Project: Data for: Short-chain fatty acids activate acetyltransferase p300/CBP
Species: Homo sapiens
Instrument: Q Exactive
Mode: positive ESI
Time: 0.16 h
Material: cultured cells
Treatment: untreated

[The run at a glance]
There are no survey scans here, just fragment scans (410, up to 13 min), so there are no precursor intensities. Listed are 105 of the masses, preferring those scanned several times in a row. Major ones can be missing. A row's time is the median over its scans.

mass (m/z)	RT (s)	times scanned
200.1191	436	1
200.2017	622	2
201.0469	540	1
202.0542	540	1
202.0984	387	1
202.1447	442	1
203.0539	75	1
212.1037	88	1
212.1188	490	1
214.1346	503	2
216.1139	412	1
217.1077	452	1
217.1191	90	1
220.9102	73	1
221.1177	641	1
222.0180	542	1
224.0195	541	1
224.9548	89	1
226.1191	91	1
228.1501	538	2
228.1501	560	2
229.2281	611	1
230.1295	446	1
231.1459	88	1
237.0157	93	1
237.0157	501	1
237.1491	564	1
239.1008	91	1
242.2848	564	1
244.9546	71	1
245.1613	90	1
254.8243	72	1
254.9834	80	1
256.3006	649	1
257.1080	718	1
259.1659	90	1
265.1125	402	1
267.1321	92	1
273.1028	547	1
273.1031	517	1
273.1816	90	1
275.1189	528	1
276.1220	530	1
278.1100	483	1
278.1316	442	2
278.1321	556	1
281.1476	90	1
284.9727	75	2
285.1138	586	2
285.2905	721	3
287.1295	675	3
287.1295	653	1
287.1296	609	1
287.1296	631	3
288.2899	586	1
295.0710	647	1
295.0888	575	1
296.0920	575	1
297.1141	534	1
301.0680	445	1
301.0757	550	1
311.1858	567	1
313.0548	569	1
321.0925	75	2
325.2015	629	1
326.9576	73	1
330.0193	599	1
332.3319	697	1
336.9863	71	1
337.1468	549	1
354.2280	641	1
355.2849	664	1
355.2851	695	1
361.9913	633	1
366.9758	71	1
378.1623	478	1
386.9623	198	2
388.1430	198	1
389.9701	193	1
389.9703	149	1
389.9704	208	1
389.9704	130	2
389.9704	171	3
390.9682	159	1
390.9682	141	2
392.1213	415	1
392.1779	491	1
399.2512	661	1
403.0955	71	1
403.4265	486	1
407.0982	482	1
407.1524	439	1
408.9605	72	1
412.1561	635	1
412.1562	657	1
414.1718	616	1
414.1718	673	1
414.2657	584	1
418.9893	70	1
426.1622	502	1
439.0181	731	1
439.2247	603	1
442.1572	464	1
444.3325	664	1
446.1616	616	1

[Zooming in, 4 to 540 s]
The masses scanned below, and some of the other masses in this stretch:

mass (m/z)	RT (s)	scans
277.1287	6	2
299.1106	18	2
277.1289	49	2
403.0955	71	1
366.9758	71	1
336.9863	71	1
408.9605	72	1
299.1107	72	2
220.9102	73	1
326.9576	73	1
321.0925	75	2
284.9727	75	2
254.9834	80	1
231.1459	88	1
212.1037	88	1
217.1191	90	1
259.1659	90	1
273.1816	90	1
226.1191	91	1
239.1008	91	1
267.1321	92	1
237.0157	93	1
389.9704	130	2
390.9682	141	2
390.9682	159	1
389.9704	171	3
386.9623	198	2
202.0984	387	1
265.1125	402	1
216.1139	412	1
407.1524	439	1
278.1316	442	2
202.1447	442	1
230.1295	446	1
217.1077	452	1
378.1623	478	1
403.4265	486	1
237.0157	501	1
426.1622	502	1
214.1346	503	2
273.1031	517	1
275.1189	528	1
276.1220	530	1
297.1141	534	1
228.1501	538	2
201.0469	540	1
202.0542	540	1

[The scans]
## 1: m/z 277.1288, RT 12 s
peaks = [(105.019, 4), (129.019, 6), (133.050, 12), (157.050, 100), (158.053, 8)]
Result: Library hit: Triethyl citrate; C12H20O7; [M+H]+; CCOC(=O)CC(O)(CC(=O)OCC)C(=O)OCC.

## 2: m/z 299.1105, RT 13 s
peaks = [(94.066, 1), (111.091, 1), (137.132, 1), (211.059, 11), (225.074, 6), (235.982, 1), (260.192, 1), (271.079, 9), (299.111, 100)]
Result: [M+Na]+ of C12H20O7: Triethyl citrate, CCOC(=O)CC(O)(CC(=O)OCC)C(=O)OCC. Likely class: Carboxylic acids and derivatives.
Possible structures for C12H20O7 [M+Na]+ (probability):
  Triethyl citrate, CCOC(=O)CC(O)(CC(=O)OCC)C(=O)OCC: 92%
  none of these: 8%

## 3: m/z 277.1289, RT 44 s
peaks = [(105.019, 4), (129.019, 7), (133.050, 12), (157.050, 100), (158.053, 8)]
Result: Fragments: 157.050 C7H9O4+, 133.050 C5H9O4+. Level 2: Triethyl citrate | C12H20O7 | [M+H]+ | CCOC(=O)CC(O)(CC(=O)OCC)C(=O)OCC

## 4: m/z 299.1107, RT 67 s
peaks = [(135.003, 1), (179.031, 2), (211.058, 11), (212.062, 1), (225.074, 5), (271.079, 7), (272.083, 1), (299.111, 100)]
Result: Assigned ions: 271.079 C10H16NaO7+, 225.074 C9H14NaO5+, 211.058 C8H12NaO5+. [M+Na]+ of C12H20O7: Triethyl citrate, CCOC(=O)CC(O)(CC(=O)OCC)C(=O)OCC. Likely class: Carboxylic acids and derivatives.
Possible structures for C12H20O7 [M+Na]+ (probability):
  Triethyl citrate, CCOC(=O)CC(O)(CC(=O)OCC)C(=O)OCC: 92%
  none of these: 8%

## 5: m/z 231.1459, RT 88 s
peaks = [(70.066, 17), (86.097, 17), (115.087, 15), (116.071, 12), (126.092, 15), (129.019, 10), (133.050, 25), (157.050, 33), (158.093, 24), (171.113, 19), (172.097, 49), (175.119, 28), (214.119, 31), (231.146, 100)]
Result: Likely formula C9H18N4O3 ([M+H]+, ion C9H19N4O3+). Likely class: Carboxylic acids and derivatives.

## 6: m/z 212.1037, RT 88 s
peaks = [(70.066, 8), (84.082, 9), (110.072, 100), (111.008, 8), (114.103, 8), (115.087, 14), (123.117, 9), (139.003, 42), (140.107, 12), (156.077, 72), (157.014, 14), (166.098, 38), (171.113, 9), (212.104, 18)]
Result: Likely formula C9H13N3O3 ([M+H]+, ion C9H14N3O3+).

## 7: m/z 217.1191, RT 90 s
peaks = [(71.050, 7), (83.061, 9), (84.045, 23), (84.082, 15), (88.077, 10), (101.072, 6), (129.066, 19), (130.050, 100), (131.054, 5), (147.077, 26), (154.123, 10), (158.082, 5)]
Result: Level 2: C9H16N2O4 | [M+H]+ | C(CCC(N)=O)(NC(=O)CCC)C(=O)O

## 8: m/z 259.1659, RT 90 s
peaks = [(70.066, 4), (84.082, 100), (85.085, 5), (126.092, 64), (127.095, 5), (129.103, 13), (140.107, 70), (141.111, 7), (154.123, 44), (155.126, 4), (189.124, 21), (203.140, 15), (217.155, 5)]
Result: Peaks explained: 154.123 C9H16NO+, 140.107 C8H14NO+, 126.092 C7H12NO+, 84.082 C5H10N+. Likely formula C12H22N2O4 ([M+H]+, ion C12H23N2O4+).
Possible structures for C12H22N2O4 [M+H]+ (probability):
  CCCC(=O)NCCCCC(NC(C)=O)C(=O)O (in silico): 12%
  CCCC(=O)NC(CCCCNC(C)=O)C(=O)O (in silico): 7%
  none of these: 81%

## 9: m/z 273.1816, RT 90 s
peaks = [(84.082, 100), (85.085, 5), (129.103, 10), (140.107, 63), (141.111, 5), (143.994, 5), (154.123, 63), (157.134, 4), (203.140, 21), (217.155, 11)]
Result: Likely formula C13H24N2O4 ([M+H]+, ion C13H25N2O4+).
Possible structures for C13H24N2O4 [M+H]+ (probability):
  CCCC(=O)NCCCCC(NC(=O)CC)C(=O)O (in silico): 11%
  CCCC(=O)NC(CCCCNC(=O)CC)C(=O)O (in silico): 7%
  none of these: 82%

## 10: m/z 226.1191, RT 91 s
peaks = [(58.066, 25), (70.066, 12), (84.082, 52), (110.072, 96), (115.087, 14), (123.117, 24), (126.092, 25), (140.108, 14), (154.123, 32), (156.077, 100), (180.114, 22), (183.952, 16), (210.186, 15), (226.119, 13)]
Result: Assigned ions: 156.077 C6H10N3O2+, 110.072 C5H8N3+. Likely formula C10H15N3O3 ([M+H]+, ion C10H16N3O3+). Likely class: Carboxylic acids and derivatives.

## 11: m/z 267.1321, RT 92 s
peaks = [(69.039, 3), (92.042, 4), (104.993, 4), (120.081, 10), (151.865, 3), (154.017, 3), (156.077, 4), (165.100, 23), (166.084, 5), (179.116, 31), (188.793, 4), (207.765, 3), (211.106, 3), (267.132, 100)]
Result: Likely formula C11H20N2O4 ([M+Na]+, ion C11H20N2NaO4+).
Possible structures for C11H20N2O4 [M+Na]+ (probability):
  CCC(=O)NC(CCCCNC(C)=O)C(=O)O (in silico): 10%
  none of these: 90%

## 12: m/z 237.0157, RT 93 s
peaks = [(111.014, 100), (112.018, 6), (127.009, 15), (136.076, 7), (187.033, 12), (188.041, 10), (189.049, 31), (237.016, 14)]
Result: Assigned product ions: 189.049 C10H9N2S+, 187.033 C10H7N2S+. Likely formula C10H8N2OS2 ([M+H]+, ion C10H9N2OS2+).
Possible structures for C10H8N2OS2 [M+H]+ (probability):
  2-pyridin-2-ylsulfinylsulfanylpyridine, [O-][S+](Sc1ccccn1)c1ccccn1: 43%
  1-oxido-2-(pyridin-2-yldisulfanyl)pyridin-1-ium, [O-][n+]1ccccc1SSc1ccccn1: 7%
  4-pyridin-4-ylsulfinylsulfanylpyridine, O=S(Sc1ccncc1)c1ccncc1: 4%
  none of these: 46%

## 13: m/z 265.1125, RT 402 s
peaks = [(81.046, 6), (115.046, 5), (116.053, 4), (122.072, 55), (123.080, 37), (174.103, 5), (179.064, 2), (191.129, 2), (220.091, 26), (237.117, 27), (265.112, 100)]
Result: Composition C12H17N4OS+; not identified further.

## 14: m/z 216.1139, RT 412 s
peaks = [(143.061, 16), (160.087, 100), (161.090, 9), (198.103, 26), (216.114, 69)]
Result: Likely formula C12H13N3O ([M+H]+, ion C12H14N3O+). Likely class: Quinolines and derivatives.
Possible structures for C12H13N3O [M+H]+ (probability):
  CCC(=O)NNc1ccc2ccccc2n1 (in silico): 19%
  none of these: 81%

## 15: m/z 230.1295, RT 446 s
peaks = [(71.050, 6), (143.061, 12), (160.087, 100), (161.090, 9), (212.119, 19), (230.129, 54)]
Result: Likely formula C13H15N3O ([M+H]+, ion C13H16N3O+).
Possible structures for C13H15N3O [M+H]+ (probability):
  CCCC(=O)NNc1ccc2ccccc2n1 (in silico): 9%
  CC(C)C(=O)NNc1ccc2ccccc2n1 (in silico): 4%
  none of these: 87%

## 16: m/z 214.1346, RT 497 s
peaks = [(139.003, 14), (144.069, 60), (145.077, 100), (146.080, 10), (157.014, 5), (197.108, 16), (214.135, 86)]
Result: Likely formula C13H15N3 ([M+H]+, ion C13H16N3+).

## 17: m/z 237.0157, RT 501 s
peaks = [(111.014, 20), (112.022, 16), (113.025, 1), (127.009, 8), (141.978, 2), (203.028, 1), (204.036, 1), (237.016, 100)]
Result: Fragment formulas: 203.028 C10H7N2OS+, 141.978 C5H4NS2+, 112.022 C5H6NS+. Likely formula C10H8N2OS2 ([M+H]+, ion C10H9N2OS2+). Likely class: Pyridines and derivatives.

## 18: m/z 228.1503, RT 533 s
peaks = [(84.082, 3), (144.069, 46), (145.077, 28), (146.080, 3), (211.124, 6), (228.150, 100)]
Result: Likely formula C14H17N3 ([M+H]+, ion C14H18N3+).

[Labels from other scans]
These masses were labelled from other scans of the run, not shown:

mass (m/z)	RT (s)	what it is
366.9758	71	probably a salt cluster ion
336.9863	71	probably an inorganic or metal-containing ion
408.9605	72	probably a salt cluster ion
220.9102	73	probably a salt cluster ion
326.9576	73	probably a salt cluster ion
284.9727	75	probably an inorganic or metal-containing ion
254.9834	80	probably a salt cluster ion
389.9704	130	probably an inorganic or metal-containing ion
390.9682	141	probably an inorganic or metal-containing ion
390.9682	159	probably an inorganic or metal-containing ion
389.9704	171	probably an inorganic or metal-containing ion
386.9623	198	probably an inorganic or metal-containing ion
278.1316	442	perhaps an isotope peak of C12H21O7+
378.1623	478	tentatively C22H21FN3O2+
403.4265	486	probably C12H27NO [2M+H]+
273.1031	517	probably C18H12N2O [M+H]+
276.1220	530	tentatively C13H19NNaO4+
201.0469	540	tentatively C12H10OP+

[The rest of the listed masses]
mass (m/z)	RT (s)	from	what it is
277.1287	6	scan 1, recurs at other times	putatively Triethyl citrate, C12H20O7 [M+H]+, usually a lab contaminant (perhaps background, or a peak's tail)
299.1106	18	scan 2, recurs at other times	Triethyl citrate, C12H20O7 [M+Na]+, usually a lab contaminant (perhaps background, or a peak's tail)
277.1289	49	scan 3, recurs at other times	putatively Triethyl citrate, C12H20O7 [M+H]+, usually a lab contaminant (perhaps background, or a peak's tail)
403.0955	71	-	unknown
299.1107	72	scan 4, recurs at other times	Triethyl citrate, C12H20O7 [M+Na]+, usually a lab contaminant (perhaps background, or a peak's tail)
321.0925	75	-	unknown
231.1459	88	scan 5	probably C9H18N4O3 [M+H]+
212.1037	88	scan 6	probably C9H13N3O3 [M+H]+
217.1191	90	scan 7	putatively CCCC(=O)NC(CCC(N)=O)C(=O)O, C9H16N2O4 [M+H]+
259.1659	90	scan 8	probably C12H22N2O4 [M+H]+
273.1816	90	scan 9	probably C13H24N2O4 [M+H]+
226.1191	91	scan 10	probably C10H15N3O3 [M+H]+
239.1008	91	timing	probably [M+Na]+ of the molecule that gives 217.1191 (putatively CCCC(=O)NC(CCC(N)=O)C(=O)O)
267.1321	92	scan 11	probably C11H20N2O4 [M+Na]+
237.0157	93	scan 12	probably C10H8N2OS2 [M+H]+
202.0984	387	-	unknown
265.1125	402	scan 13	C12H17N4OS+
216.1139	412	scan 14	probably C12H13N3O [M+H]+
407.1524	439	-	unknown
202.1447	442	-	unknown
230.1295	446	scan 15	probably C13H15N3O [M+H]+
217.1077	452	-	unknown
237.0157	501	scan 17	probably C10H8N2OS2 [M+H]+
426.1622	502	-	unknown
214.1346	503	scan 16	probably C13H15N3 [M+H]+
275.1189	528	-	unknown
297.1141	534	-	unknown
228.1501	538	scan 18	probably C14H17N3 [M+H]+
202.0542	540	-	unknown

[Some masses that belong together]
- At 90 s, 2 masses probably come from one molecule, putatively CCCC(=O)NC(CCC(N)=O)C(=O)O (C9H16N2O4): 217.1191 [M+H]+ and 239.1008 [M+Na]+.